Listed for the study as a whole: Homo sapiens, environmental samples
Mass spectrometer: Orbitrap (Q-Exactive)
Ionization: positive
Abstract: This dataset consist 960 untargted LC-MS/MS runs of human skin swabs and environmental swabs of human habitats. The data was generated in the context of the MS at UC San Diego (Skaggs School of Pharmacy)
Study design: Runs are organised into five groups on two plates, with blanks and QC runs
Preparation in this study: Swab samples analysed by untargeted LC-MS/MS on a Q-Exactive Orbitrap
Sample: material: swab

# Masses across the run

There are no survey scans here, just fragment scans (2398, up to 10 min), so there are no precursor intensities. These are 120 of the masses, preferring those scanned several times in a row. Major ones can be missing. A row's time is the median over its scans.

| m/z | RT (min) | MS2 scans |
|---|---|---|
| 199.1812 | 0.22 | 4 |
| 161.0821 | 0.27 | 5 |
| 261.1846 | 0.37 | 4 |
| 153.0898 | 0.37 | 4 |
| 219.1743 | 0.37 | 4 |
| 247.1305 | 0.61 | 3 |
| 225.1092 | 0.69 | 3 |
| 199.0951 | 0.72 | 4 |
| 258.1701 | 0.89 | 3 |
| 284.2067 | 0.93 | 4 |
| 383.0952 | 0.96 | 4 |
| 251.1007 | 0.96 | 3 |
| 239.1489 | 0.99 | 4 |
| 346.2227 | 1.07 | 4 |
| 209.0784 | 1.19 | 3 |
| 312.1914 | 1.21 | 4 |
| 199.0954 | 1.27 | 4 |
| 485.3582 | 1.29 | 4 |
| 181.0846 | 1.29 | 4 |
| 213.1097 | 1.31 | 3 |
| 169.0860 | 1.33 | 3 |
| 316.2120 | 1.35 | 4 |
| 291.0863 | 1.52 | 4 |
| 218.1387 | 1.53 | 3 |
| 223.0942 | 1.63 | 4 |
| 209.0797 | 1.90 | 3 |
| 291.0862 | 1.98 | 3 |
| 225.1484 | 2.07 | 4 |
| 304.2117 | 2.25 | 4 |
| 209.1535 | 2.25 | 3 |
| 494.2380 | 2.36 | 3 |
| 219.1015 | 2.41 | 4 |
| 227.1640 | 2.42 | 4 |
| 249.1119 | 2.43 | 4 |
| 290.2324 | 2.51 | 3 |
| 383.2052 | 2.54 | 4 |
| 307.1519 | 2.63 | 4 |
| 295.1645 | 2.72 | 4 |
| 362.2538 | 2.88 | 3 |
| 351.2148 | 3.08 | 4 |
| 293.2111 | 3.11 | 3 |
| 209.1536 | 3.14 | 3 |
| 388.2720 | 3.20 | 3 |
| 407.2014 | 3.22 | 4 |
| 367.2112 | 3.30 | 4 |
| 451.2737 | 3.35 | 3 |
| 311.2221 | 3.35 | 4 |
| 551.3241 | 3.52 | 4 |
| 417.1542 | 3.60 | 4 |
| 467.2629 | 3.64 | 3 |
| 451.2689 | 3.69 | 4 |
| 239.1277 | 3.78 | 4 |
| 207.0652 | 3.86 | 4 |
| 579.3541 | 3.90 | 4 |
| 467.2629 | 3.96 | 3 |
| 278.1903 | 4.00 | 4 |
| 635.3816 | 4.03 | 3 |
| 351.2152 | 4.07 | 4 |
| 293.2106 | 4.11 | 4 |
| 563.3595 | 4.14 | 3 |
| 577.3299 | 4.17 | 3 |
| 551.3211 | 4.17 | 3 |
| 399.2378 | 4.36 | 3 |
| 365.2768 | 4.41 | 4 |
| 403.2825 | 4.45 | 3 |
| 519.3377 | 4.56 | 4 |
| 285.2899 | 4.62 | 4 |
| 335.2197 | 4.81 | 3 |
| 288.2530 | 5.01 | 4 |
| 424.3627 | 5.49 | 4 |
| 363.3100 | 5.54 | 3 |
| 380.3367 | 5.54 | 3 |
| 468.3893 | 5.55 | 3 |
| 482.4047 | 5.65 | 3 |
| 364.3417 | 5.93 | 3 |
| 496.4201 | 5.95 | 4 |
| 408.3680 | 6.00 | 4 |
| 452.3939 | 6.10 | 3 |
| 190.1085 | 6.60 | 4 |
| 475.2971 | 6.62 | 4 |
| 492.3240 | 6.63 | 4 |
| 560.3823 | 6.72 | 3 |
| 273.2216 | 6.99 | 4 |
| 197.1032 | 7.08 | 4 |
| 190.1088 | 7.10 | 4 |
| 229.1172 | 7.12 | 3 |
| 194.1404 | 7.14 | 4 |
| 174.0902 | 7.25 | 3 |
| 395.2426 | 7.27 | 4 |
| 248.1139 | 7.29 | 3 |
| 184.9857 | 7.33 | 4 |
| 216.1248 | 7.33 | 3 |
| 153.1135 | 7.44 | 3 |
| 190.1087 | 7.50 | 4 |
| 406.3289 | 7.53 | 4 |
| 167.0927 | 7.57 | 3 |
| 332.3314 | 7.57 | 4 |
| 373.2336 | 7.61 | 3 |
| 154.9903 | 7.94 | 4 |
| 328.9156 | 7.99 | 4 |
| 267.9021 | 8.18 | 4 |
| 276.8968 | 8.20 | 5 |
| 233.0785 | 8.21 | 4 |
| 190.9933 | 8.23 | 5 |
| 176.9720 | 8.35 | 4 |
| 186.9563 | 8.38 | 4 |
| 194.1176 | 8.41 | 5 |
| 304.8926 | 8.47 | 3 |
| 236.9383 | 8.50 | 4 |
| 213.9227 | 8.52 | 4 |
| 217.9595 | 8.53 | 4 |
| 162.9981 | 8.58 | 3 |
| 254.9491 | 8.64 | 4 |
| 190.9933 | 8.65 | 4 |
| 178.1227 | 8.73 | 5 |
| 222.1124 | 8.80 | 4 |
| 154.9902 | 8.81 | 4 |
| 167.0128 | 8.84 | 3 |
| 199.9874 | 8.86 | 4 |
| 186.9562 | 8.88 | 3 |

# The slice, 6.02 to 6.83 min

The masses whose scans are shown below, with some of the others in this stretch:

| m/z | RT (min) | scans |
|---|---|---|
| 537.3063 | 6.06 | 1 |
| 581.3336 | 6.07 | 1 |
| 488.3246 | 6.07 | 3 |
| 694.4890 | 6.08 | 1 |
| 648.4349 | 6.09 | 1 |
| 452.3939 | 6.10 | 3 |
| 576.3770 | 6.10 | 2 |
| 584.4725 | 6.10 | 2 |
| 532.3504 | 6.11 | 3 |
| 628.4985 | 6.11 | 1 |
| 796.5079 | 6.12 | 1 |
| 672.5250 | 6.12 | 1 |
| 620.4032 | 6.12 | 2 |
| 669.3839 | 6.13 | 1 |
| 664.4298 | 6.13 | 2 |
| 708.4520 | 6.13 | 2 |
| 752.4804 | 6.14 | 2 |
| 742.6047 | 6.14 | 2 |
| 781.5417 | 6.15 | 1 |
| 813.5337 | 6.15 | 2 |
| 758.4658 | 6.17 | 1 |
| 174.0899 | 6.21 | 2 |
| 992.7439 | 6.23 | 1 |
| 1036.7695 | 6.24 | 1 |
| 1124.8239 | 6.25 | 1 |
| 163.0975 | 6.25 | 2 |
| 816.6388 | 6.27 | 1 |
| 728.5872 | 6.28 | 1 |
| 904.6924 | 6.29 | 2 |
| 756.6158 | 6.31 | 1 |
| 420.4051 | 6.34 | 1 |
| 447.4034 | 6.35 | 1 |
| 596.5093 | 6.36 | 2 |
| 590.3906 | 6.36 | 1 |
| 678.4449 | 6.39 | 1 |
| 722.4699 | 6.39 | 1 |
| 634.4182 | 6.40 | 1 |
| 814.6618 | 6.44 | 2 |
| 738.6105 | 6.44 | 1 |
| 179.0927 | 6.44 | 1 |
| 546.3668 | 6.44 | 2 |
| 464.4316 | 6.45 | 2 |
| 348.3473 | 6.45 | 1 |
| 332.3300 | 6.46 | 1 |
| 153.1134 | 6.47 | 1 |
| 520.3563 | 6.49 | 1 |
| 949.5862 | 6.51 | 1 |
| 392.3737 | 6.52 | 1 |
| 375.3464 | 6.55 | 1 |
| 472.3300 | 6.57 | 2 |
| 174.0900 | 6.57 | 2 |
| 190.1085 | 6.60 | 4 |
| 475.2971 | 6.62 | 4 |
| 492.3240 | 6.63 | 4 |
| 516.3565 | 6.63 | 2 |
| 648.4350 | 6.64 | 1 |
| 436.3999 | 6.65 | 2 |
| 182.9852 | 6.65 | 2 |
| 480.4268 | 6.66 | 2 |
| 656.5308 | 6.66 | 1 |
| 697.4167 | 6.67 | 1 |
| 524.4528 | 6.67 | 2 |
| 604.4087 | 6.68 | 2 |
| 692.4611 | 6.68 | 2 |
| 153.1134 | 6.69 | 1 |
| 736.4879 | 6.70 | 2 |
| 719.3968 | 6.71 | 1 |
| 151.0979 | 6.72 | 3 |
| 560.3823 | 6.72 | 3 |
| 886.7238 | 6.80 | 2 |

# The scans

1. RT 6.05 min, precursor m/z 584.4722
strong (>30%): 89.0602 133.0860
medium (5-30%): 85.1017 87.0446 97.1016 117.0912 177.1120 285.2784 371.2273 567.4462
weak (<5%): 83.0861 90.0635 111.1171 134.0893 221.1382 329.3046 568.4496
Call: Composition C30H66NO9+; not identified further. (p = 1.00). Class: Organooxygen compounds.
Peaks:
- 83.0861: C6H11+
- 85.1017: C6H13+
- 87.0446: C4H7O2+
- 89.0602: C4H9O2+
- 97.1016: C7H13+
- 117.0912: C6H13O2+
- 133.0860: C6H13O3+
- 177.1120: C8H17O4+
- 285.2784: C18H37O2+
- 371.2273: C16H35O9+
- 567.4462: C30H63O9+ (NH3 lost)

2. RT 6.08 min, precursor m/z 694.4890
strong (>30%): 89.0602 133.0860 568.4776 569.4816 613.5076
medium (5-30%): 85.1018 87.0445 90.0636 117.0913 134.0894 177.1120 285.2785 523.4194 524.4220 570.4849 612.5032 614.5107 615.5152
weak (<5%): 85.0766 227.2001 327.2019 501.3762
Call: Ion formula probably C39H68NO9+. (p = 0.69).
Peaks:
- 85.1018: C6H13+
- 87.0445: C4H7O2+
- 117.0913: C6H13O2+
- 227.2001: C14H27O2+
- 285.2785: C18H37O2+
- 327.2019: C14H31O8+
- 523.4194: C28H59O8+ (C11H9NO lost)
- 524.4220: C35H56O3+•
- 569.4816: C37H63NO3+•

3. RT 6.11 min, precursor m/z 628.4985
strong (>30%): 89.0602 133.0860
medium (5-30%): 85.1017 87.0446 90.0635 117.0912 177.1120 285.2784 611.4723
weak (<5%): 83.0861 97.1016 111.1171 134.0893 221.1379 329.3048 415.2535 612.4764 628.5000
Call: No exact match. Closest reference: Polidocanol, CCCCCCCCCCCCOCCOCCOCCOCCOCCOCCOCCOCCOCCO ([M+NH4]+ 600.4681), shifted by +28.0313 (+C2H4). Likely C32H66O10, observed as [M+NH4]+. Suggests C2H4 more (chain two carbons longer, or two methyls). The scaffold is a hypothesis.
Peaks:
- 83.0861: C6H11+
- 85.1017: C6H13+
- 87.0446: C4H7O2+
- 89.0602: C4H9O2+
- 97.1016: C7H13+
- 111.1171: C8H15+
- 117.0912: C6H13O2+
- 133.0860: C6H13O3+
- 177.1120: C8H17O4+
- 221.1379: C10H21O5+
- 285.2784: C18H37O2+
- 329.3048: C20H41O3+
- 415.2535: C18H39O10+
- 611.4723: C32H67O10+ (NH3 lost)
- 628.5000: C32H70NO10+ (precursor)

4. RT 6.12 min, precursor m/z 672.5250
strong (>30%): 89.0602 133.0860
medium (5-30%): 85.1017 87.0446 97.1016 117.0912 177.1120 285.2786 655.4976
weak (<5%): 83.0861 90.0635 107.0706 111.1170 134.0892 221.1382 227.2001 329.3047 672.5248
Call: Likely formula C34H70O11 ([M+NH4]+, ion C34H74NO11+). (p = 0.98).
Peaks:
- 85.1017: C6H13+
- 87.0446: C4H7O2+
- 89.0602: C4H9O2+
- 97.1016: C7H13+
- 117.0912: C6H13O2+
- 133.0860: C6H13O3+
- 177.1120: C8H17O4+
- 221.1382: C10H21O5+
- 285.2786: C18H37O2+
- 329.3047: C20H41O3+
- 655.4976: C34H71O11+ (NH3 lost)
- 672.5248: C34H74NO11+ (precursor)
Candidates for C34H70O11 [M+NH4]+, with the chance of each:
- 0.50 CCCCCCCCCCCCCCOCCOCCOCCOCCOCCOCCOCCOCCOCCOCCO
- 0.50 other

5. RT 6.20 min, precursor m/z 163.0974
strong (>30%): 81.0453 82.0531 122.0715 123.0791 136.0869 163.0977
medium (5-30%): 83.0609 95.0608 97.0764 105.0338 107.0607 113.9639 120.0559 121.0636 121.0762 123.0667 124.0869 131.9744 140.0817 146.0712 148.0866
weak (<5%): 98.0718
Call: Composition C8H11N4+; not identified further. (p = 1.00).
Peaks:
- 81.0453: C4H5N2+ (C4H6N2 lost)
- 83.0609: C4H7N2+ (C4H4N2 lost)
- 95.0608: C5H7N2+ (C3H4N2 lost)
- 97.0764: C5H9N2+ (C3H2N2 lost)
- 98.0718: C4H8N3+ (C4H3N lost)
- 107.0607: C6H7N2+ (C2H4N2 lost)
- 120.0559: C6H6N3+ (C2H5N lost)
- 121.0762: C7H9N2+ (CH2N2 lost)
- 122.0715: C6H8N3+ (C2H3N lost)
- 123.0667: C5H7N4+ (C3H4 lost)
- 123.0791: C6H9N3+•
- 124.0869: C6H10N3+ (C2HN lost)
- 136.0869: C7H10N3+ (HCN lost)
- 146.0712: C8H8N3+ (NH3 lost)
- 163.0977: C8H11N4+ (precursor)

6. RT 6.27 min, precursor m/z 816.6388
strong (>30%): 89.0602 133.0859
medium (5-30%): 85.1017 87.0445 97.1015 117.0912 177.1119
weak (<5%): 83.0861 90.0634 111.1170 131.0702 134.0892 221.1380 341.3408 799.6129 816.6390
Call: Likely formula C42H86O13 ([M+NH4]+, ion C42H90NO13+). (p = 0.97).
Peaks:
- 83.0861: C6H11+
- 85.1017: C6H13+
- 87.0445: C4H7O2+
- 89.0602: C4H9O2+
- 97.1015: C7H13+
- 117.0912: C6H13O2+
- 133.0859: C6H13O3+
- 177.1119: C8H17O4+
- 341.3408: C22H45O2+
- 816.6390: C42H90NO13+ (precursor)

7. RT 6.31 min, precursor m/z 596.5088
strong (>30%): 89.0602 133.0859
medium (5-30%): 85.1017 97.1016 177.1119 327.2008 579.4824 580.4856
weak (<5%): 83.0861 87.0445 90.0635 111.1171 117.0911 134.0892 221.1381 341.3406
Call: Likely formula C32H66O8 ([M+NH4]+, ion C32H70NO8+). (p = 0.96). Class: Organooxygen compounds.
Peaks:
- 83.0861: C6H11+
- 85.1017: C6H13+
- 97.1016: C7H13+
- 111.1171: C8H15+
- 117.0911: C6H13O2+
- 327.2008: C14H31O8+
- 579.4824: C32H67O8+ (NH3 lost)
Candidates for C32H66O8 [M+NH4]+, with the chance of each:
- 0.51 CCCCCCCCCCCCCCCCCCOCCOCCOCCOCCOCCOCCOCCO
- 0.49 other

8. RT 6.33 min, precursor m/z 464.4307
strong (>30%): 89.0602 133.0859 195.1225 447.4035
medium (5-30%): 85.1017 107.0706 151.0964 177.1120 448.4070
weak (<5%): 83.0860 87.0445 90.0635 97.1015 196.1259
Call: Tentatively 2-[2-[2-(2-octadecoxyethoxy)ethoxy]ethoxy]ethanol, CCCCCCCCCCCCCCCCCCOCCOCCOCCOCCO or a related isomer (C26H54O5, [M+NH4]+). (p = 0.69).
Peaks:
- 85.1017: C6H13+
- 97.1015: C7H13+
- 107.0706: C4H11O3+
- 151.0964: C6H15O4+
- 195.1225: C8H19O5+
- 447.4035: C26H55O5+ (NH3 lost)

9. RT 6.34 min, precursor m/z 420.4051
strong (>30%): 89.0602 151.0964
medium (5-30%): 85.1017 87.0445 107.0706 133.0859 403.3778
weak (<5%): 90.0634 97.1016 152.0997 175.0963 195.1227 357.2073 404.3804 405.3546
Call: Tentatively 2-[2-(2-octadecoxyethoxy)ethoxy]ethanol, CCCCCCCCCCCCCCCCCCOCCOCCOCCO or a related isomer (C24H50O4, [M+NH4]+). (p = 0.65).
Peaks:
- 85.1017: C6H13+
- 87.0445: C4H7O2+
- 107.0706: C4H11O3+
- 151.0964: C6H15O4+
- 403.3778: C24H51O4+ (NH3 lost)

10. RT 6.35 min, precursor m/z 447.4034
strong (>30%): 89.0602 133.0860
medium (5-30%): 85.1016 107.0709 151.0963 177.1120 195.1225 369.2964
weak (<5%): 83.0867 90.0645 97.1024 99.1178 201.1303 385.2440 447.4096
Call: Likely formula C26H54O5 ([M+H]+, ion C26H55O5+). (p = 0.93).
Peaks:
- 85.1016: C6H13+
- 107.0709: C4H11O3+
- 151.0963: C6H15O4+
- 195.1225: C8H19O5+
- 447.4096: C26H55O5+ (precursor)
Candidates for C26H54O5 [M+H]+, with the chance of each:
- 0.49 2-[2-[2-(2-octadecoxyethoxy)ethoxy]ethoxy]ethanol, CCCCCCCCCCCCCCCCCCOCCOCCOCCOCCO
- 0.51 other

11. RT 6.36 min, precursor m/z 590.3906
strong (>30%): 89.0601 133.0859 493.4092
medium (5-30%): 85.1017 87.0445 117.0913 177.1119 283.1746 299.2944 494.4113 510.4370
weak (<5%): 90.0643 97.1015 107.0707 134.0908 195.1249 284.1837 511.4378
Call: Ion formula probably C27H60NO10S+. (p = 0.63).
Peaks:
- 85.1017: C6H13+
- 87.0445: C4H7O2+
- 89.0601: C4H9O2+
- 97.1015: C7H13+
- 117.0913: C6H13O2+
- 133.0859: C6H13O3+
- 177.1119: C8H17O4+
- 283.1746: C12H27O7+
- 299.2944: C19H39O2+
- 493.4092: C27H57O7+ (H3NO3S lost)
Candidates for C27H56O10S [M+NH4]+, with the chance of each:
- 0.49 CCCCCCCCCCCCCCCOCCOCCOCCOCCOCCOCCOS(=O)(=O)O
- 0.51 other

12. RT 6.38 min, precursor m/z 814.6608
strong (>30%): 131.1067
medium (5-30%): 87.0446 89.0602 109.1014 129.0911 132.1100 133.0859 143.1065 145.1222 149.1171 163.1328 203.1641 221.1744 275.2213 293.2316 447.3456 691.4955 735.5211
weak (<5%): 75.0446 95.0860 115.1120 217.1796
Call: Likely formula C43H88O12 ([M+NH4]+, ion C43H92NO12+). A better scan would help confirm this. (p = 0.71).
Peaks:
- 75.0446: C3H7O2+
- 87.0446: C4H7O2+
- 95.0860: C7H11+
- 109.1014: C8H13+
- 115.1120: C7H15O+
- 129.0911: C7H13O2+
- 131.1067: C7H15O2+
- 143.1065: C8H15O2+
- 145.1222: C8H17O2+
- 149.1171: C7H17O3+
- 163.1328: C8H19O3+
- 203.1641: C11H23O3+
- 217.1796: C12H25O3+
- 221.1744: C11H25O4+
- 275.2213: C15H31O4+
- 293.2316: C15H33O5+
- 447.3456: C28H47O4+

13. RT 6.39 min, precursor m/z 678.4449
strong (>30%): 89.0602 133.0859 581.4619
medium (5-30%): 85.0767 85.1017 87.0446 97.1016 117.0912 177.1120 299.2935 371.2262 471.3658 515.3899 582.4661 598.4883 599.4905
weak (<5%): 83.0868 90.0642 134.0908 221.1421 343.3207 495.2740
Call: Likely formula C31H64O12S ([M+NH4]+, ion C31H68NO12S+). (p = 0.78).
Peaks:
- 85.1017: C6H13+
- 87.0446: C4H7O2+
- 89.0602: C4H9O2+
- 97.1016: C7H13+
- 117.0912: C6H13O2+
- 133.0859: C6H13O3+
- 177.1120: C8H17O4+
- 299.2935: C19H39O2+
- 343.3207: C21H43O3+
- 581.4619: C31H65O9+ (H3NO3S lost)
Candidates for C31H64O12S [M+NH4]+, with the chance of each:
- 0.17 CCCCCCCCCCCCCCCOCCOCCOCCOCCOCCOCCOCCOCCOS(=O)(=O)O (in silico)
- 0.83 other

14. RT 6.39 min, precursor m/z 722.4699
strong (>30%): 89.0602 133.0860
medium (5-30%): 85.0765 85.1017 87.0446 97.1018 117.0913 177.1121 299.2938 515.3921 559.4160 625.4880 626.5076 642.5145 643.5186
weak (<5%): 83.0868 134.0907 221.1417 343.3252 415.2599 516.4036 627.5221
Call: Precursor loses SO3 to 642.5145. By mass alone: 133.0860 C6H13O3+, 117.0913 C6H13O2+, 97.1018 C7H13+, 89.0602 C4H9O2+, 87.0446 C4H7O2+, 85.1017 C6H13+, 85.0765 C4H9N2+. Possible markers: 133.0860 (polyethylene glycol unit), 89.0602 (polyethylene glycol unit).

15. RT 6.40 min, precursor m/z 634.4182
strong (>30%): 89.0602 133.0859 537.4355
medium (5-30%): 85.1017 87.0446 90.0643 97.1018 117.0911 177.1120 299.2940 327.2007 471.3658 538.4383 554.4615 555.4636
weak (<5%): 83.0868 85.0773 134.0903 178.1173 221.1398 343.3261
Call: Likely formula C29H60O11S ([M+NH4]+, ion C29H64NO11S+). (p = 0.87).
Peaks:
- 85.1017: C6H13+
- 87.0446: C4H7O2+
- 89.0602: C4H9O2+
- 97.1018: C7H13+
- 117.0911: C6H13O2+
- 133.0859: C6H13O3+
- 177.1120: C8H17O4+
- 299.2940: C19H39O2+
- 327.2007: C14H31O8+
- 537.4355: C29H61O8+ (H3NO3S lost)
Candidates for C29H60O11S [M+NH4]+, with the chance of each:
- 0.15 CCCCCCCCCCCCCCCOCCOCCOCCOCCOCCOCCOCCOS(=O)(=O)O (in silico)
- 0.85 other

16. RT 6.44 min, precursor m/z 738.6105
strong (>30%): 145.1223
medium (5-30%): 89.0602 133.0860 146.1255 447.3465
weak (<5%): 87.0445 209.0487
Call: Ion formula probably C40H84NO10+. Another ion of the same compound would help confirm this. (p = 0.53).
Peaks:
- 145.1223: C8H17O2+

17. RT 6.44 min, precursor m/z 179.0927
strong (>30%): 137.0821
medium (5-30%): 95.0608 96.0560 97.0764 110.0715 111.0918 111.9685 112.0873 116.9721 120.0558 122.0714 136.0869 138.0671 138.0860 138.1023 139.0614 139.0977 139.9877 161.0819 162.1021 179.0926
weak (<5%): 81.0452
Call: Likely formula C8H10N4O ([M+H]+, ion C8H11N4O+). (p = 0.84).
Peaks:
- 81.0452: C4H5N2+ (C4H6N2O lost)
- 95.0608: C5H7N2+ (C3H4N2O lost)
- 96.0560: C4H6N3+ (C4H5NO lost)
- 97.0764: C5H9N2+ (C3H2N2O lost)
- 110.0715: C5H8N3+ (C3H3NO lost)
- 111.0918: C6H11N2+ (C2N2O lost)
- 112.0873: C5H10N3+ (C3HNO lost)
- 120.0558: C6H6N3+ (C2H5NO lost)
- 122.0714: C6H8N3+ (C2H3NO lost)
- 136.0869: C7H10N3+ (HNCO lost)
- 137.0821: C6H9N4+ (C2H2O lost)
- 138.0671: C6H8N3O+ (C2H3N lost)
- 139.0614: C5H7N4O+ (C3H4 lost)
- 161.0819: C8H9N4+ (H2O lost)
- 179.0926: C8H11N4O+ (precursor)

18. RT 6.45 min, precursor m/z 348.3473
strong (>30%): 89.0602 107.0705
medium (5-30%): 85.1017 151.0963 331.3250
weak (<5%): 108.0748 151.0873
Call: Likely formula C20H42O3 ([M+NH4]+, ion C20H46NO3+). (p = 0.78).
Peaks:
- 85.1017: C6H13+
- 107.0705: C4H11O3+
Candidates for C20H42O3 [M+NH4]+, with the chance of each:
- 0.45 2-(2-hexadecoxyethoxy)ethanol, CCCCCCCCCCCCCCCCOCCOCCO
- 0.55 other

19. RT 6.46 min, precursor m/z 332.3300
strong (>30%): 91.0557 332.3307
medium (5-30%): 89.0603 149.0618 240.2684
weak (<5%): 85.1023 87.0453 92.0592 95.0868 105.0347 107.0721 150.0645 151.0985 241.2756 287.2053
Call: Ion formula probably C23H42N+. A better scan would help confirm this.

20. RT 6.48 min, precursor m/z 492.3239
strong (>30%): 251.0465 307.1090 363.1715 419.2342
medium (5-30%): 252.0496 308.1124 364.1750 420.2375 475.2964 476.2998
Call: [M+NH4]+ of C28H43O4P; best candidate, uncertain: bis(2,4-ditert-butylphenyl) hydrogen phosphate, CC(C)(C)c1ccc(OP(=O)(O)Oc2ccc(C(C)(C)C)cc2C(C)(C)C)c(C(C)(C)C)c1. (p = 0.64). Class: Organic phosphoric acids and derivatives.
Peaks:
- 251.0465: C12H12O4P+
- 307.1090: C16H20O4P+ (C12H27N lost)
- 363.1715: C20H28O4P+ (C8H19N lost)
- 419.2342: C24H36O4P+ (C4H11N lost)
- 475.2964: C28H44O4P+ (NH3 lost)
Candidates for C28H43O4P [M+NH4]+, with the chance of each:
- 0.64 bis(2,4-ditert-butylphenyl) hydrogen phosphate, CC(C)(C)c1ccc(OP(=O)(O)Oc2ccc(C(C)(C)C)cc2C(C)(C)C)c(C(C)(C)C)c1
- 0.04 bis(2,6-ditert-butylphenyl) hydrogen phosphate, CC(C)(C)c1cccc(C(C)(C)C)c1OP(=O)(O)Oc1c(C(C)(C)C)cccc1C(C)(C)C
- 0.03 bis(3,5-ditert-butylphenyl) hydrogen phosphate, CC(C)(C)c1cc(OP(=O)(O)Oc2cc(C(C)(C)C)cc(C(C)(C)C)c2)cc(C(C)(C)C)c1
- 0.29 other

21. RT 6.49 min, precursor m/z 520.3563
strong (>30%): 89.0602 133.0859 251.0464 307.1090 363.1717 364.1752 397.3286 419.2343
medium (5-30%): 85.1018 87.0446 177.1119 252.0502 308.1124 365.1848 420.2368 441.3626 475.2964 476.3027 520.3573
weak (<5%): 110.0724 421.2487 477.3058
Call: Ion formula probably C30H51NO4P+. A better scan would help confirm this. (p = 0.65).
Peaks:
- 85.1018: C6H13+
- 251.0464: C12H12O4P+
- 307.1090: C16H20O4P+
- 363.1717: C20H28O4P+ (C10H23N lost)
- 419.2343: C24H36O4P+ (C6H15N lost)
- 421.2487: C24H38O4P+ (C6H13N lost)
- 475.2964: C28H44O4P+ (C2H7N lost)
- 520.3573: C30H51NO4P+ (precursor)
Candidates for C30H47O4P [M+NH4]+, with the chance of each:
- 0.33 bis(2,4-ditert-butylphenyl) ethyl phosphate, CCOP(=O)(Oc1ccc(C(C)(C)C)cc1C(C)(C)C)Oc1ccc(C(C)(C)C)cc1C(C)(C)C
- 0.67 other

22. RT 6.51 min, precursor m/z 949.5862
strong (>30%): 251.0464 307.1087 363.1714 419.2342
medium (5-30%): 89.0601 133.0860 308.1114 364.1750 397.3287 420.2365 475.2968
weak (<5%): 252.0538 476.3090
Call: Ion formula probably C56H87O8P2+. (p = 0.68).
Peaks:
- 251.0464: C12H12O4P+
- 307.1087: C16H20O4P+

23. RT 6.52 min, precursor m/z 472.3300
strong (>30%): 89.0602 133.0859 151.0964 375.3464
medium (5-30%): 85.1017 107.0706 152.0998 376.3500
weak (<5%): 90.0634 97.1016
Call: Tentatively 2-[2-(2-hexadecoxyethoxy)ethoxy]ethyl hydrogen sulfate, CCCCCCCCCCCCCCCCOCCOCCOCCOS(=O)(=O)O or a related isomer (C22H46O7S, [M+NH4]+). (p = 0.65).
Peaks:
- 85.1017: C6H13+
- 89.0602: C4H9O2+
- 107.0706: C4H11O3+
- 133.0859: C6H13O3+
- 151.0964: C6H15O4+
- 375.3464: C22H47O4+ (H3NO3S lost)

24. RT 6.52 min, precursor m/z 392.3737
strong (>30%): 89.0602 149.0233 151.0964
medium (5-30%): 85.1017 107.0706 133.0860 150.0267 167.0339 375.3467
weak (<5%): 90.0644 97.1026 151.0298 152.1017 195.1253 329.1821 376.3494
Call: Likely formula C22H46O4 ([M+NH4]+, ion C22H50NO4+). (p = 0.91).
Peaks:
- 85.1017: C6H13+
- 107.0706: C4H11O3+
- 151.0964: C6H15O4+
- 375.3467: C22H47O4+ (NH3 lost)
Candidates for C22H46O4 [M+NH4]+, with the chance of each:
- 0.52 2-[2-(2-hexadecoxyethoxy)ethoxy]ethanol, CCCCCCCCCCCCCCCCOCCOCCOCCO
- 0.04 2-[2-[2-(2-hexyldecoxy)ethoxy]ethoxy]ethanol, CCCCCCCCC(CCCCCC)COCCOCCOCCO
- 0.03 CC(C)CCCCCCCCCCCCCOCCOCCOCCO (in silico)
- 0.41 other

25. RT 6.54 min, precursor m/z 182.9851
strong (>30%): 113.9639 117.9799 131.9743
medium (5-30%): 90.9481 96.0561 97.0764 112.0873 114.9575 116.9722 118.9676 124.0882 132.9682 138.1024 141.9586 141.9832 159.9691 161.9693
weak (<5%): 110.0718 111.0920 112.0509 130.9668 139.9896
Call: Likely inorganic or metal-containing ion. (p = 0.80)

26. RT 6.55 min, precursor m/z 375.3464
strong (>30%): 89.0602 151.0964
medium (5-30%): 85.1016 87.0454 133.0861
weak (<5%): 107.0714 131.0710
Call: Elutes with scan 24, and together they fit one molecule, C22H46O4, as [M+NH4]+ there and [M+H]+ here. Likely 2-[2-(2-hexadecoxyethoxy)ethoxy]ethanol, CCCCCCCCCCCCCCCCOCCOCCOCCO or a close isomer (C22H46O4, [M+H]+). (p = 0.70).
Peaks:
- 85.1016: C6H13+
- 151.0964: C6H15O4+

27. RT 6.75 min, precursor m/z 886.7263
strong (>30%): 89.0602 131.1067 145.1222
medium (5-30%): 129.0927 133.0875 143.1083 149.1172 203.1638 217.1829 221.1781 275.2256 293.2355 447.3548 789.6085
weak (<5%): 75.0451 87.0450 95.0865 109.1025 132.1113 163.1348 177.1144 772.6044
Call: Ion formula probably C53H101KNO6+. Another ion of the same compound would help confirm this. (p = 0.53).
Peaks:
- 75.0451: C3H7O2+
- 87.0450: C4H7O2+
- 95.0865: C7H11+
- 131.1067: C7H15O2+
- 145.1222: C8H17O2+
- 149.1172: C7H17O3+
- 203.1638: C11H23O3+
- 221.1781: C14H23NO+•
- 275.2256: C18H29NO+•

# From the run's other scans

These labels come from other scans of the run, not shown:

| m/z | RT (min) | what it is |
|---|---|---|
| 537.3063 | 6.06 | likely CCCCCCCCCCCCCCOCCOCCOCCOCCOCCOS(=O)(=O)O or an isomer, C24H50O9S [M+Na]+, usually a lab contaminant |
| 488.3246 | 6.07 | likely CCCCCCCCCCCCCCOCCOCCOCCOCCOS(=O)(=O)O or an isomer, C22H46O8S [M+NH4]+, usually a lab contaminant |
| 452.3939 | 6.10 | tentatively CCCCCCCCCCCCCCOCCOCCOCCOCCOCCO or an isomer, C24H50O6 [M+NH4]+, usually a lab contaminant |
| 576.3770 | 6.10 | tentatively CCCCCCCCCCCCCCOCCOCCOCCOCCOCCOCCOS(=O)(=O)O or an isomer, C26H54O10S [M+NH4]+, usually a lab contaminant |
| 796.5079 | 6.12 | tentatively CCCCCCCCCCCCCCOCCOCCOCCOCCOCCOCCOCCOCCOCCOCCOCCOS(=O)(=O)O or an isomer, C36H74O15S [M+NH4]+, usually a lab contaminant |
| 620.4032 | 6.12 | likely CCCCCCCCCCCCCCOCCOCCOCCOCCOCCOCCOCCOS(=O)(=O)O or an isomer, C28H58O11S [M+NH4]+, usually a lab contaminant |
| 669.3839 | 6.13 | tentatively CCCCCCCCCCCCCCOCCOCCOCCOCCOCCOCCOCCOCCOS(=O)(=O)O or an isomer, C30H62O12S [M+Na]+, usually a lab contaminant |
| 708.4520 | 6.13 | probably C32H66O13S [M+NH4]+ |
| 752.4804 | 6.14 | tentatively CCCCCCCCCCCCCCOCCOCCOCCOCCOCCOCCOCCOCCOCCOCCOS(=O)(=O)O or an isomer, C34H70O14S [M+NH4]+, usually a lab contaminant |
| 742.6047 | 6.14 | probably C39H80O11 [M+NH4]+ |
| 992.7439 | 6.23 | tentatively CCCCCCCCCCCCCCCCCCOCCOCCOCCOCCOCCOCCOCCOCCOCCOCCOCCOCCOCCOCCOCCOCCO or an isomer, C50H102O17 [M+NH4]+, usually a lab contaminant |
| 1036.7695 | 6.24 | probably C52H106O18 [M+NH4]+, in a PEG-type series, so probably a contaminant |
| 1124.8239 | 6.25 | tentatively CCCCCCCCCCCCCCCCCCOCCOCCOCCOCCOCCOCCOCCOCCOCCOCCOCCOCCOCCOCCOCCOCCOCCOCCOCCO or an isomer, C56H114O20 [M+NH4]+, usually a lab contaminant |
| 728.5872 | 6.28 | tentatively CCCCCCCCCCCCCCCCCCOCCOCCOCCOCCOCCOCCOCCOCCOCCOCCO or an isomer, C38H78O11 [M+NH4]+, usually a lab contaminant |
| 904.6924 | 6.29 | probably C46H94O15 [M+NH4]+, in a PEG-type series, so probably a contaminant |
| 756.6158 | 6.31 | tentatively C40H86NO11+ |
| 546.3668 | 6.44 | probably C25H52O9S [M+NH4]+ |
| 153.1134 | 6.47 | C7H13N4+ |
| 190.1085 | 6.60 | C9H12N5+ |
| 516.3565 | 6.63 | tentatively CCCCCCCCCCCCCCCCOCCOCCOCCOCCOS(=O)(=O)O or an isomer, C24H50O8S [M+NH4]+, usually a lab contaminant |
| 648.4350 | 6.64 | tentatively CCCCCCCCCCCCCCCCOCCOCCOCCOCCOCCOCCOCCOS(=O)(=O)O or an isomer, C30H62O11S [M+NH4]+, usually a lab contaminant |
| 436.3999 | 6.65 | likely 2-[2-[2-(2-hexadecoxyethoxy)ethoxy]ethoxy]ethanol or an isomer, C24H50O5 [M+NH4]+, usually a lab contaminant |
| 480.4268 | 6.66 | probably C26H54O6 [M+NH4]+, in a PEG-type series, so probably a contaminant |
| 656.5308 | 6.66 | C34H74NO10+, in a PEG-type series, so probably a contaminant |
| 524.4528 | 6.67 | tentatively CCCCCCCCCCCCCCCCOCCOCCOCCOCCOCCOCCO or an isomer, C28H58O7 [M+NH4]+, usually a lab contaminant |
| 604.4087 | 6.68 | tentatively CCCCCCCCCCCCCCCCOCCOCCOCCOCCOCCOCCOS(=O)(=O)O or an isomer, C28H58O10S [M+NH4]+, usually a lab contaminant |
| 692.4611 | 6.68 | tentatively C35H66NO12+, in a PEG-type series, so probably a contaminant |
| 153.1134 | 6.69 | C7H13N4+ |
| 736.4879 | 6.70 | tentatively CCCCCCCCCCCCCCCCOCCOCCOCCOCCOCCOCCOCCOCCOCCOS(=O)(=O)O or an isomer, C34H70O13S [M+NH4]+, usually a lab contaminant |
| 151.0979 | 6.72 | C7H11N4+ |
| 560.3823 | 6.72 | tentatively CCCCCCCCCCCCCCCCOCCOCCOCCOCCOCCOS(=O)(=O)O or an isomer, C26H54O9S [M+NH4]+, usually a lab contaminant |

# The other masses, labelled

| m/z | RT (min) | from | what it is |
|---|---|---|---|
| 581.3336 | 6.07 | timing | probably [M+Na]+ of the molecule that gives 576.3770 (tentatively CCCCCCCCCCCCCCOCCOCCOCCOCCOCCOCCOS(=O)(=O)O or an isomer), usually a lab contaminant |
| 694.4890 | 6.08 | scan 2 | tentatively C39H68NO9+ |
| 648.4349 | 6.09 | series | probably an ethoxylated polymer, one of a series with steps of C2H4O |
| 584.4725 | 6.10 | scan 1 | C30H66NO9+, in a PEG-type series, so probably a contaminant |
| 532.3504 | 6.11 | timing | probably [M+NH4]+ of the molecule that gives 537.3063 (likely CCCCCCCCCCCCCCOCCOCCOCCOCCOCCOS(=O)(=O)O or an isomer), usually a lab contaminant |
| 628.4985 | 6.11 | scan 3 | probably C32H66O10 [M+NH4]+, in a PEG-type series, so probably a contaminant |
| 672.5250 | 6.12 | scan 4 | probably C34H70O11 [M+NH4]+, in a PEG-type series, so probably a contaminant |
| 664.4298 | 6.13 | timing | probably [M+NH4]+ of the molecule that gives 669.3839 (C30H62O12S), usually a lab contaminant |
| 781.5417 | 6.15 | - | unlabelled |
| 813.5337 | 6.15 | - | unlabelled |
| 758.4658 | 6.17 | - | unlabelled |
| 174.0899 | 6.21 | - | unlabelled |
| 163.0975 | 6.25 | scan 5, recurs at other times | C8H11N4+ (perhaps background, or a peak's tail) |
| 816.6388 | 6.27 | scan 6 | probably C42H86O13 [M+NH4]+, in a PEG-type series, so probably a contaminant |
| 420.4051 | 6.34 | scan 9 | tentatively 2-[2-(2-octadecoxyethoxy)ethoxy]ethanol or an isomer, C24H50O4 [M+NH4]+, usually a lab contaminant |
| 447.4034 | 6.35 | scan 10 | probably C26H54O5 [M+H]+ |
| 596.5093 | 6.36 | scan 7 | probably C32H66O8 [M+NH4]+, in a PEG-type series, so probably a contaminant |
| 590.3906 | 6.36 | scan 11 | tentatively C27H60NO10S+ |
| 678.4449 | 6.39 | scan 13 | probably C31H64O12S [M+NH4]+ |
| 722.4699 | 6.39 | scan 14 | unlabelled |
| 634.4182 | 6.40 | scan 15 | probably C29H60O11S [M+NH4]+ |
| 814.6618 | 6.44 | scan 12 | probably C43H88O12 [M+NH4]+ |
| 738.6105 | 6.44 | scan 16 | tentatively C40H84NO10+ |
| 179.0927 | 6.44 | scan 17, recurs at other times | probably C8H10N4O [M+H]+ (perhaps background, or a peak's tail) |
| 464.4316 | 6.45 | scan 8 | tentatively 2-[2-[2-(2-octadecoxyethoxy)ethoxy]ethoxy]ethanol or an isomer, C26H54O5 [M+NH4]+, usually a lab contaminant |
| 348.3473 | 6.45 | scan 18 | probably C20H42O3 [M+NH4]+, in a PEG-type series, so probably a contaminant |
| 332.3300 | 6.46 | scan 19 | tentatively C23H42N+ |
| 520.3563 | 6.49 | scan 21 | tentatively C30H51NO4P+ |
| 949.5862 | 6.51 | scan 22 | tentatively C56H87O8P2+ |
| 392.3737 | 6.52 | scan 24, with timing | probably [M+NH4]+ of the molecule that gives 375.3464 (likely 2-[2-(2-hexadecoxyethoxy)ethoxy]ethanol or an isomer), usually a lab contaminant |
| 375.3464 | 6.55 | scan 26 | likely 2-[2-(2-hexadecoxyethoxy)ethoxy]ethanol or an isomer, C22H46O4 [M+H]+, usually a lab contaminant |
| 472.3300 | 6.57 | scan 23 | tentatively 2-[2-(2-hexadecoxyethoxy)ethoxy]ethyl hydrogen sulfate or an isomer, C22H46O7S [M+NH4]+, usually a lab contaminant |
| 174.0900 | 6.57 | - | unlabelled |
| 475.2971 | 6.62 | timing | probably [M+H]+ of the molecule that gives 492.3240 (C28H43O4P), usually a lab contaminant |
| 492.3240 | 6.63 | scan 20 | tentatively bis(2,4-ditert-butylphenyl) hydrogen phosphate, C28H43O4P [M+NH4]+, usually a lab contaminant |
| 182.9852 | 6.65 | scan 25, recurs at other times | probably an inorganic or metal-containing ion (perhaps background, or a peak's tail) |
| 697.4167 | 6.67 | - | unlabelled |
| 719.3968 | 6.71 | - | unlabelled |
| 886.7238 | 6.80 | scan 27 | tentatively C53H101KNO6+ |

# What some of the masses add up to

- At 6.06 min, 2 masses probably come from one molecule, likely CCCCCCCCCCCCCCOCCOCCOCCOCCOCCOS(=O)(=O)O or an isomer (C24H50O9S), usually a lab contaminant: 537.3063 [M+Na]+ and 532.3504 [M+NH4]+.
- At 6.10 min, 2 masses probably come from one molecule, tentatively CCCCCCCCCCCCCCOCCOCCOCCOCCOCCOCCOS(=O)(=O)O or an isomer (C26H54O10S), usually a lab contaminant: 576.3770 [M+NH4]+ and 581.3336 [M+Na]+.
- At 6.13 min, 2 masses probably come from one molecule, tentatively CCCCCCCCCCCCCCOCCOCCOCCOCCOCCOCCOCCOCCOS(=O)(=O)O or an isomer (C30H62O12S), usually a lab contaminant: 669.3839 [M+Na]+ and 664.4298 [M+NH4]+.
- At 6.55 min, 2 masses probably come from one molecule, likely 2-[2-(2-hexadecoxyethoxy)ethoxy]ethanol or an isomer (C22H46O4), usually a lab contaminant: 375.3464 [M+H]+ and 392.3737 [M+NH4]+.
- At 6.63 min, 2 masses probably come from one molecule, tentatively bis(2,4-ditert-butylphenyl) hydrogen phosphate (C28H43O4P), usually a lab contaminant: 492.3240 [M+NH4]+ and 475.2971 [M+H]+.